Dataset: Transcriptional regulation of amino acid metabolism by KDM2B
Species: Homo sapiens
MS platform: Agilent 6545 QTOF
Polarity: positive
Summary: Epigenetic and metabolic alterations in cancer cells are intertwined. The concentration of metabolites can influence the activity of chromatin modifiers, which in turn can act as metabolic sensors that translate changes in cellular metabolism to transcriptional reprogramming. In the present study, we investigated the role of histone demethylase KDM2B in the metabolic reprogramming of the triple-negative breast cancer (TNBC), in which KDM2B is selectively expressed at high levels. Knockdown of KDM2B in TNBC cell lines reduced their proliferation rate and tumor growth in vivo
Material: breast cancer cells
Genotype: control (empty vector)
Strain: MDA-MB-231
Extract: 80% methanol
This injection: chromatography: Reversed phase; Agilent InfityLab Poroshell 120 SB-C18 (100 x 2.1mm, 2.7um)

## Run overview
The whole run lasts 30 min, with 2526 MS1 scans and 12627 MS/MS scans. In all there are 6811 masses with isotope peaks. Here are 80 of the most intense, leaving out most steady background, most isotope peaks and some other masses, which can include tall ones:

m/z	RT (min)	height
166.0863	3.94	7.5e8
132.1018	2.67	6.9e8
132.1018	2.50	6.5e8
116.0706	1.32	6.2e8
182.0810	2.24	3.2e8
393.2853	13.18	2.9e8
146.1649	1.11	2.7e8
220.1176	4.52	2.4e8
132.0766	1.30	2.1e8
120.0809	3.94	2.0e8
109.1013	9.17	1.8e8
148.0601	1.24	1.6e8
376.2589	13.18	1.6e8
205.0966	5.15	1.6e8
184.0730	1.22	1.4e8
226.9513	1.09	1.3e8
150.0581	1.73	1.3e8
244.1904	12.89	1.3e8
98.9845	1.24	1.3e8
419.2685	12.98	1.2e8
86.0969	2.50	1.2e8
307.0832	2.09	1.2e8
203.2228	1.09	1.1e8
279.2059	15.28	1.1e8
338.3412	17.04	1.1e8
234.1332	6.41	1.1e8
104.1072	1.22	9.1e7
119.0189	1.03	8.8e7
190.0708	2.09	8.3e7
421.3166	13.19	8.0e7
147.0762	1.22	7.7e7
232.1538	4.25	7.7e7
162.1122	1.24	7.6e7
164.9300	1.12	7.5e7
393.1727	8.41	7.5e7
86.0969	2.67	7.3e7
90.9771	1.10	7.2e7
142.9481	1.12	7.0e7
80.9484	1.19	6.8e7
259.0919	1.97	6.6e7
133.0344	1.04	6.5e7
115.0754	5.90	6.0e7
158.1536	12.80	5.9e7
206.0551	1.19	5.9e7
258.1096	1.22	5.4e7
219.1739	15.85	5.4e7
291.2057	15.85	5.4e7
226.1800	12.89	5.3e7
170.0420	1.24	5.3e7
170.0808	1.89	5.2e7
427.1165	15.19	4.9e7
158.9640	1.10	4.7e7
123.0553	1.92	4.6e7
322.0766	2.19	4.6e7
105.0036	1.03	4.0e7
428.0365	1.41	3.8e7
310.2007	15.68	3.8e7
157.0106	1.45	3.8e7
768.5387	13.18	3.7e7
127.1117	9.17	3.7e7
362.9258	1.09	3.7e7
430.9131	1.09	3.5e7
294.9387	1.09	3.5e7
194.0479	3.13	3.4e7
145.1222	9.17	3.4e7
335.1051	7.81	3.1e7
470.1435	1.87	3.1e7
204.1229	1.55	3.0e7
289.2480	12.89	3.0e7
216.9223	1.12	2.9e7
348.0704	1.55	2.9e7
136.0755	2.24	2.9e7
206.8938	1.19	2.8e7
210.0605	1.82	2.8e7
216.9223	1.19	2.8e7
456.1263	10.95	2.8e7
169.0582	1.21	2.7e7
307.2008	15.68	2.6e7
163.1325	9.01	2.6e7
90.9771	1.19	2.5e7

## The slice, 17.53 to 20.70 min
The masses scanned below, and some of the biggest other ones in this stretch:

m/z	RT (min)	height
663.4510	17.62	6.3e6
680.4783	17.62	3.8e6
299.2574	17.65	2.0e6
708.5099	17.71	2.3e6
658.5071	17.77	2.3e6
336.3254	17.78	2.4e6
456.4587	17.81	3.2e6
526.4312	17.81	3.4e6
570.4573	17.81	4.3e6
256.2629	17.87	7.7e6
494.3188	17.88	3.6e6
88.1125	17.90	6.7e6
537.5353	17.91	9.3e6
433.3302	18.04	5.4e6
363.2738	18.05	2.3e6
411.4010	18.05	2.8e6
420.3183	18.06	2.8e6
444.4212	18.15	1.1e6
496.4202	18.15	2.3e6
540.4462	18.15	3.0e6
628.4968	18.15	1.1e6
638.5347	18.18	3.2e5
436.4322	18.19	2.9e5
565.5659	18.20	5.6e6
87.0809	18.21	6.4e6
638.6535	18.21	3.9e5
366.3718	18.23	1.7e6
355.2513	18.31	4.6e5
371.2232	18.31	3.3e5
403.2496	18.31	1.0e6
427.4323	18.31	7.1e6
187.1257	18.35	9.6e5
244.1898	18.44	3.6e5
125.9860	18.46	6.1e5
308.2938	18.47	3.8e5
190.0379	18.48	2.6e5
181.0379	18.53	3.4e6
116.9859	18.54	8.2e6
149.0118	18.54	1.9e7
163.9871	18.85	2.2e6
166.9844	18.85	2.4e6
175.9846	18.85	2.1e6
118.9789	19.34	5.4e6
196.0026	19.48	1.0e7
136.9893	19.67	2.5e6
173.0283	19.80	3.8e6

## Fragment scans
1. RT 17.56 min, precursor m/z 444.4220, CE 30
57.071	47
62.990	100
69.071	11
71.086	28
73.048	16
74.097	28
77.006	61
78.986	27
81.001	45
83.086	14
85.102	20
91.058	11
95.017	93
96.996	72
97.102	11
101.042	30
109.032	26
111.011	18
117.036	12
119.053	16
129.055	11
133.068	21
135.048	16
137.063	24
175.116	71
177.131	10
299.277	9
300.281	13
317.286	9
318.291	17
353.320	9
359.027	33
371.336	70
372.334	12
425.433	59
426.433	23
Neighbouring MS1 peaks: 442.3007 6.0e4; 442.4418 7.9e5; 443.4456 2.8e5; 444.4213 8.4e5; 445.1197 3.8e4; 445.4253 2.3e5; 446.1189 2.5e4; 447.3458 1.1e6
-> By mass alone: 129.055 C6H9O3+, 97.102 C7H13+, 85.102 C6H13+, 83.086 C6H11+, 74.097 C4H12N+, 71.086 C5H11+, 69.071 C5H9+.

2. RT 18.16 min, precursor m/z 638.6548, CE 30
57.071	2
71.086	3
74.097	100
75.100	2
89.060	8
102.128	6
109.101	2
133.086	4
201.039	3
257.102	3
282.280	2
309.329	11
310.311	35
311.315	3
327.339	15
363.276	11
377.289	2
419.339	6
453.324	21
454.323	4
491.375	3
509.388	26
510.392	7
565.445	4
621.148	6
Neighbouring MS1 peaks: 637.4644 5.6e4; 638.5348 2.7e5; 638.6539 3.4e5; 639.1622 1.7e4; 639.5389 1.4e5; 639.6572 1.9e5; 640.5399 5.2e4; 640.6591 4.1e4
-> By mass alone: 102.128 C6H16N+, 89.060 C4H9O2+, 74.097 C4H12N+. Ranked ion formulas (unconfirmed): C40H84N3O2+ 0.11.

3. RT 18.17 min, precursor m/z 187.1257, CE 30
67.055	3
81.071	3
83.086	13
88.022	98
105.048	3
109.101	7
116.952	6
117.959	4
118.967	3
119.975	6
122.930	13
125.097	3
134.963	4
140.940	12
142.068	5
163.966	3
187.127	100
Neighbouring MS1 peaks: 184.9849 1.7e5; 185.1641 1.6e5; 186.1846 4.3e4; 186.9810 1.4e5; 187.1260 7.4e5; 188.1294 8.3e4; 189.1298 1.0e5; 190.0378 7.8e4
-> [M+H]+ of C9H18N2S; best candidate, uncertain: 3-cyclohexyl-1,1-dimethylthiourea, CN(C)C(=S)NC1CCCCC1.
Annotated peaks: 187.127 = C9H19N2S+ (precursor); 109.101 = C8H13+ (CH6N2S lost); 88.022 = C3H6NS+ (C6H13N lost); 83.086 = C6H11+
Candidates for C9H18N2S [M+H]+, with the chance of each: 62% 3-cyclohexyl-1,1-dimethylthiourea, CN(C)C(=S)NC1CCCCC1; 38% none of these

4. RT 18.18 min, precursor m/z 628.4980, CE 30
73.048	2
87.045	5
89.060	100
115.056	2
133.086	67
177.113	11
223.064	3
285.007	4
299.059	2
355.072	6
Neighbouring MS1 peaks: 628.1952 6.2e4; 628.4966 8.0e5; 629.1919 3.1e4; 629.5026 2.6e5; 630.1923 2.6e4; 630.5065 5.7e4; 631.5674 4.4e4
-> Tentatively CCCCCCCCCCCCCCOCCOCCOCCOCCOCCOCCOCCOCCOCCO or a related isomer (C32H66O10, [M+NH4]+).
Annotated peaks: 177.113 = C8H17O4+; 133.086 = C6H13O3+; 89.060 = C4H9O2+; 87.045 = C4H7O2+

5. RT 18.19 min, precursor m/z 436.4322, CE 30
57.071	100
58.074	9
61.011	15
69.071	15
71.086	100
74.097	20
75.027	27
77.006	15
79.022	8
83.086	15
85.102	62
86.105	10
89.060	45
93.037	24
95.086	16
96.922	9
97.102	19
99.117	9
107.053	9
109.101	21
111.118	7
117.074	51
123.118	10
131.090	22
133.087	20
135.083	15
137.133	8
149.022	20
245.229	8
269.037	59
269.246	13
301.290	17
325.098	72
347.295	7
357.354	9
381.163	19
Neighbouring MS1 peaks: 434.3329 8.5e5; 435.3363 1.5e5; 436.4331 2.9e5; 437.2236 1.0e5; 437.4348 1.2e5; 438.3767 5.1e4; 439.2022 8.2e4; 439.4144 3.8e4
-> By mass alone: 137.133 C10H17+, 133.087 C6H13O3+, 123.118 C9H15+, 111.118 C8H15+, 109.101 C8H13+, 99.117 C7H15+, 97.102 C7H13+, 95.086 C7H11+, 89.060 C4H9O2+, 85.102 C6H13+, 83.086 C6H11+, 74.097 C4H12N+, 71.086 C5H11+, 69.071 C5H9+. Often a marker: 133.087 (polyethylene glycol unit), 89.060 (polyethylene glycol unit); isomers are possible.

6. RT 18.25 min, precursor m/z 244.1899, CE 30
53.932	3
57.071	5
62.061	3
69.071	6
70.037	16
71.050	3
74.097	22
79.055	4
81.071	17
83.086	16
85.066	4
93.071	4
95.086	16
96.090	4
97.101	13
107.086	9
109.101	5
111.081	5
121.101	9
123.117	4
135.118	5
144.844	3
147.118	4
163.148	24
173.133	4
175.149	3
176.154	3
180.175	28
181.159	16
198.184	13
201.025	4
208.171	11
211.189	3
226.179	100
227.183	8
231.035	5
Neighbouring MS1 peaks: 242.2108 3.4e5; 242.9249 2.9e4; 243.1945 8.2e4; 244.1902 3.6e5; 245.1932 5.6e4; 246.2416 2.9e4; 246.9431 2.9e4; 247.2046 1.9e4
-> Likely formula C13H25NO3 ([M+H]+, ion C13H26NO3+).
Annotated peaks: 208.171 = C13H22NO+ (2 H2O lost); 181.159 = C12H21O+ (CH5NO2 lost); 180.175 = C12H22N+ (CH2O2 + H2O lost); 173.133 = C13H17+; 163.148 = C12H19+; 147.118 = C11H15+; 135.118 = C10H15+; 123.117 = C9H15+; 121.101 = C9H13+; 111.081 = C7H11O+; 109.101 = C8H13+; 107.086 = C8H11+; 97.101 = C7H13+; 95.086 = C7H11+; 93.071 = C7H9+; 83.086 = C6H11+; 81.071 = C6H9+; 74.097 = C4H12N+; 69.071 = C5H9+; 57.071 = C4H9+
Candidates for C13H25NO3 [M+H]+, with the chance of each: 21% 13-amino-13-oxotridecanoic acid, NC(=O)CCCCCCCCCCCC(=O)O (in silico); 79% none of these

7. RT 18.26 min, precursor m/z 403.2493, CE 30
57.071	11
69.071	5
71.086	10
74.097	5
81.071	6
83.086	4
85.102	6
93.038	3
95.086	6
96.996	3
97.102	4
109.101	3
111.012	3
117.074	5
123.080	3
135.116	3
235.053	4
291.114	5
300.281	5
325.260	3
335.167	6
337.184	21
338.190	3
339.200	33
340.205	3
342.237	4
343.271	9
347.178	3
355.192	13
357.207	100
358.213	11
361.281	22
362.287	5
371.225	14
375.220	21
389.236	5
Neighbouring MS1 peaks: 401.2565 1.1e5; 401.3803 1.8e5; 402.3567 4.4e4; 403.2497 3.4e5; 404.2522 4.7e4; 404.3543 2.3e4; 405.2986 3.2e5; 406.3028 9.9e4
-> Mass differences fit C2H4 to 375.220, CH4O to 371.225. By mass alone: 95.086 C7H11+, 85.102 C6H13+, 81.071 C6H9+, 71.086 C5H11+, 69.071 C5H9+, 57.071 C4H9+.

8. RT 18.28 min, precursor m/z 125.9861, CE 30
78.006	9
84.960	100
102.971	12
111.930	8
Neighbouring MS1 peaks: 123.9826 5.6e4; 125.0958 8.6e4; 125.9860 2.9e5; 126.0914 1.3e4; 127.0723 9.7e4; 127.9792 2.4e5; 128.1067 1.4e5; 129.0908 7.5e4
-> Likely inorganic or metal-containing ion.

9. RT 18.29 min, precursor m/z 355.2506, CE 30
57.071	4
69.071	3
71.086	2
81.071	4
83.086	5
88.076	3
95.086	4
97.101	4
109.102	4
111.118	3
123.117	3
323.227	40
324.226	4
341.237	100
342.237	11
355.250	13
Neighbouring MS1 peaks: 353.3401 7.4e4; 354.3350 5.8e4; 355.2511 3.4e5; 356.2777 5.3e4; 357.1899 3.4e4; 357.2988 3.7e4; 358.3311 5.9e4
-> Mass differences fit CH4O to 323.227. By mass alone: 83.086 C6H11+.

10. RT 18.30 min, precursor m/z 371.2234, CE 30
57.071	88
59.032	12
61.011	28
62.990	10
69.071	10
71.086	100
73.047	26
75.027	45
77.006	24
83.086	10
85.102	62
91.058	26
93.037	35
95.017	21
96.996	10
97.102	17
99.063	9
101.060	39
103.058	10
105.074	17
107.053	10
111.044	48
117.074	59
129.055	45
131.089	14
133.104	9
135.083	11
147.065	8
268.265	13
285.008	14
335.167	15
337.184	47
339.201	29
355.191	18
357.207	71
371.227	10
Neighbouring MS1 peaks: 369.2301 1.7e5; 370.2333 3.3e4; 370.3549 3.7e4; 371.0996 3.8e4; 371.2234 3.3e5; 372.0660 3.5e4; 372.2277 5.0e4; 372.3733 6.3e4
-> By mass alone: 129.055 C6H9O3+, 111.044 C6H7O2+, 101.060 C5H9O2+, 97.102 C7H13+, 85.102 C6H13+, 71.086 C5H11+, 69.071 C5H9+.

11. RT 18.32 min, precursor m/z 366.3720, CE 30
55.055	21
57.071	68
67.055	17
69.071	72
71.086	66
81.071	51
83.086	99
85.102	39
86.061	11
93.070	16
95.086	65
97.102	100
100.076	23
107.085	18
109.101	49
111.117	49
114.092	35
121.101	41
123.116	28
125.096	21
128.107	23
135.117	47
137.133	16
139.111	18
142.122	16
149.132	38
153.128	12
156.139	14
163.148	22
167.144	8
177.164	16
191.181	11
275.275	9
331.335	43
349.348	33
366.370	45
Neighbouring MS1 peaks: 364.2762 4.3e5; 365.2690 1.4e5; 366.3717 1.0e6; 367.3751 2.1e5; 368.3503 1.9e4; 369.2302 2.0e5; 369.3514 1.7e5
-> Likely formula C24H47NO ([M+H]+, ion C24H48NO+).
Annotated peaks: 366.370 = C24H48NO+ (precursor); 349.348 = C24H45O+ (NH3 lost); 191.181 = C14H23+; 177.164 = C13H21+; 167.144 = C11H19O+; 163.148 = C12H19+; 156.139 = C9H18NO+; 153.128 = C10H17O+; 139.111 = C9H15O+; 137.133 = C10H17+; 135.117 = C10H15+; 128.107 = C7H14NO+; 125.096 = C8H13O+; 123.116 = C9H15+; 121.101 = C9H13+; 114.092 = C6H12NO+; 111.117 = C8H15+; 109.101 = C8H13+; 107.085 = C8H11+; 100.076 = C5H10NO+; 97.102 = C7H13+; 95.086 = C7H11+; 93.070 = C7H9+; 86.061 = C4H8NO+; 85.102 = C6H13+; 83.086 = C6H11+; 81.071 = C6H9+; 71.086 = C5H11+; 69.071 = C5H9+; 67.055 = C5H7+; 57.071 = C4H9+; 55.055 = C4H7+

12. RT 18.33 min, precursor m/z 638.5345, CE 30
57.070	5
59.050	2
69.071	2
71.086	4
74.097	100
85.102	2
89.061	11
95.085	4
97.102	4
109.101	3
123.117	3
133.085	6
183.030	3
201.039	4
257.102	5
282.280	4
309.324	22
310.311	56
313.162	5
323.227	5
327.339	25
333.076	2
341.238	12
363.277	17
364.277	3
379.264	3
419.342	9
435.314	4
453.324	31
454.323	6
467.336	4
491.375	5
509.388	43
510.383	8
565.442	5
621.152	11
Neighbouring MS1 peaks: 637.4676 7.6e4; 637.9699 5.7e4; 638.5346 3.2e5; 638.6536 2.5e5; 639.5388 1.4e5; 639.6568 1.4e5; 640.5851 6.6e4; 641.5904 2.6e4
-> By mass alone: 89.061 C4H9O2+, 74.097 C4H12N+, 57.070 C4H9+.

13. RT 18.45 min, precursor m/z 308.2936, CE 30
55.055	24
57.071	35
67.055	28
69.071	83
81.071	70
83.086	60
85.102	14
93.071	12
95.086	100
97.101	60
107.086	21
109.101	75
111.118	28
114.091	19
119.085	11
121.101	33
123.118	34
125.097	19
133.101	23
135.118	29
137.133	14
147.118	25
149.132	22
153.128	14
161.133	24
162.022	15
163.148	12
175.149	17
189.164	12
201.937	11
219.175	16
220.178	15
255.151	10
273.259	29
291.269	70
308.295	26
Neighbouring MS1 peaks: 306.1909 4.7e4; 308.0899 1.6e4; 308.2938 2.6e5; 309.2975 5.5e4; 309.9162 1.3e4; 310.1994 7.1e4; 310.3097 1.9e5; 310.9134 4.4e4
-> A weak lead: FA 20:2 amide, C20H37NO, [M+H]+.
Annotated peaks: 308.295 = C20H38NO+ (precursor); 291.269 = C20H35O+ (NH3 lost); 273.259 = C20H33+ (H2O + NH3 lost); 163.148 = C12H19+; 161.133 = C12H17+; 153.128 = C10H17O+; 147.118 = C11H15+; 137.133 = C10H17+; 135.118 = C10H15+; 133.101 = C10H13+; 125.097 = C8H13O+; 123.118 = C9H15+; 121.101 = C9H13+; 119.085 = C9H11+; 114.091 = C6H12NO+; 111.118 = C8H15+; 109.101 = C8H13+; 107.086 = C8H11+; 97.101 = C7H13+; 95.086 = C7H11+; 93.071 = C7H9+; 85.102 = C6H13+; 83.086 = C6H11+; 81.071 = C6H9+; 69.071 = C5H9+; 67.055 = C5H7+; 57.071 = C4H9+; 55.055 = C4H7+

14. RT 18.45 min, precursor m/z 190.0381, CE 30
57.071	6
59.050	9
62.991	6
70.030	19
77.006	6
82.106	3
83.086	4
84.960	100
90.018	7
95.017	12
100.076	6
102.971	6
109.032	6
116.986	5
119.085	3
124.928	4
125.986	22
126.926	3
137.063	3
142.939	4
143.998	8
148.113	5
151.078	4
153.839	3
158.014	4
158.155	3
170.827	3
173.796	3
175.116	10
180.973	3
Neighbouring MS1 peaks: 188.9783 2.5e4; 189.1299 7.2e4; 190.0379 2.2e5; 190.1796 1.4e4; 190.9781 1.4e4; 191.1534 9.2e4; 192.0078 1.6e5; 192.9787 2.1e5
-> No annotation.

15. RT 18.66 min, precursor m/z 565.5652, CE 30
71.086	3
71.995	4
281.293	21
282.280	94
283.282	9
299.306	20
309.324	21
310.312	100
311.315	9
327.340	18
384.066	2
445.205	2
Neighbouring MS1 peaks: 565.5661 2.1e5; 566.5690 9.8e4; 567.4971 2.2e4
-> [M+H]+ of C36H72N2O2; probably N-[2-(hexadecanoylamino)ethyl]octadecanamide, CCCCCCCCCCCCCCCCCC(=O)NCCNC(=O)CCCCCCCCCCCCCCC or a near isomer. Likely class: Fatty Acyls.
Annotated peaks: 310.312 = C20H40NO+; 299.306 = C18H39N2O+; 282.280 = C18H36NO+

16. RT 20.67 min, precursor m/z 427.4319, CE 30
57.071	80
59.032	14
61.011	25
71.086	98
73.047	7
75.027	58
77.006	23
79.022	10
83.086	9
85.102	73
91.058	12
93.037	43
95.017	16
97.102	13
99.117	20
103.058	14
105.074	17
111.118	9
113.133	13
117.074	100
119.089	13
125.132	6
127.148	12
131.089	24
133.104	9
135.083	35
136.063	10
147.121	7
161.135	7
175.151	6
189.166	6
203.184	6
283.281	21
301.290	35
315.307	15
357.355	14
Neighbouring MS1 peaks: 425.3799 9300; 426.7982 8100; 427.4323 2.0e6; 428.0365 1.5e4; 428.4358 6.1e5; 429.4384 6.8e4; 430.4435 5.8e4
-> By mass alone: 136.063 C5H6N5+, 127.148 C9H19+, 113.133 C8H17+, 111.118 C8H15+, 99.117 C7H15+, 97.102 C7H13+, 85.102 C6H13+, 83.086 C6H11+, 71.086 C5H11+.

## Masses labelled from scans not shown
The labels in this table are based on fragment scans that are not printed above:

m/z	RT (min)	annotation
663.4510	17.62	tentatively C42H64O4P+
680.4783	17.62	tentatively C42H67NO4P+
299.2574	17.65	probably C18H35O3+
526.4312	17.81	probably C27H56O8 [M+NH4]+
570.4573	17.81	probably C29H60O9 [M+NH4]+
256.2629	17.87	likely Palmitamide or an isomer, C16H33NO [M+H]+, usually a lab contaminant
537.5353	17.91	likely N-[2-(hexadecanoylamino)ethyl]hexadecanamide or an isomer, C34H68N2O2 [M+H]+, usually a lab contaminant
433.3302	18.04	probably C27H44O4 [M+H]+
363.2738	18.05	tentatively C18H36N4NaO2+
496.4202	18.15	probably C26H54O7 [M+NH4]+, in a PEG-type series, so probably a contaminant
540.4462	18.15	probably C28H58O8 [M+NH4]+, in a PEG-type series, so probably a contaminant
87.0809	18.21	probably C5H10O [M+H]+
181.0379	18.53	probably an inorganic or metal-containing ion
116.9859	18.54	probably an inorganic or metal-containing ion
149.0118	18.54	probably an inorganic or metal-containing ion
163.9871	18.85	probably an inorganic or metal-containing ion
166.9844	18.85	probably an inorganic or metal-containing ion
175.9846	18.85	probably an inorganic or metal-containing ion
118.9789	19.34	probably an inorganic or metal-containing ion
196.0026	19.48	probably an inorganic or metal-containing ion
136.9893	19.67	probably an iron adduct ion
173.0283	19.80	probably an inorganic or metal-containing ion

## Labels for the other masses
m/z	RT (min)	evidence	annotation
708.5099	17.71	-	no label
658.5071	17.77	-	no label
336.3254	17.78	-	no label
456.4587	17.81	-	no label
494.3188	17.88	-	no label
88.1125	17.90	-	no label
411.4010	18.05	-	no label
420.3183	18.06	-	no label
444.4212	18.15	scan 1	no label
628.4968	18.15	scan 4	tentatively CCCCCCCCCCCCCCOCCOCCOCCOCCOCCOCCOCCOCCOCCO or an isomer, C32H66O10 [M+NH4]+, usually a lab contaminant
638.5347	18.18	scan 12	no label
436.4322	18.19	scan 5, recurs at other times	no label (perhaps background, or a peak's tail)
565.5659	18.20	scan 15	likely N-[2-(hexadecanoylamino)ethyl]octadecanamide or an isomer, C36H72N2O2 [M+H]+, usually a lab contaminant
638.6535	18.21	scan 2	no label
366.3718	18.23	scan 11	probably C24H47NO [M+H]+
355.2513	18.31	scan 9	no label
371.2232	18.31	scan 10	no label
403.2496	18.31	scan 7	no label
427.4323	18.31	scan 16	no label
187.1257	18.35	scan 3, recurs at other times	tentatively 3-cyclohexyl-1,1-dimethylthiourea, C9H18N2S [M+H]+ (perhaps background, or a peak's tail)
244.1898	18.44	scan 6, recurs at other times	probably C13H25NO3 [M+H]+ (perhaps background, or a peak's tail)
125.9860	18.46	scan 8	probably an inorganic or metal-containing ion
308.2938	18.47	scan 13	tentatively FA 20:2 amide, C20H37NO [M+H]+
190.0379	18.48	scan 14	no label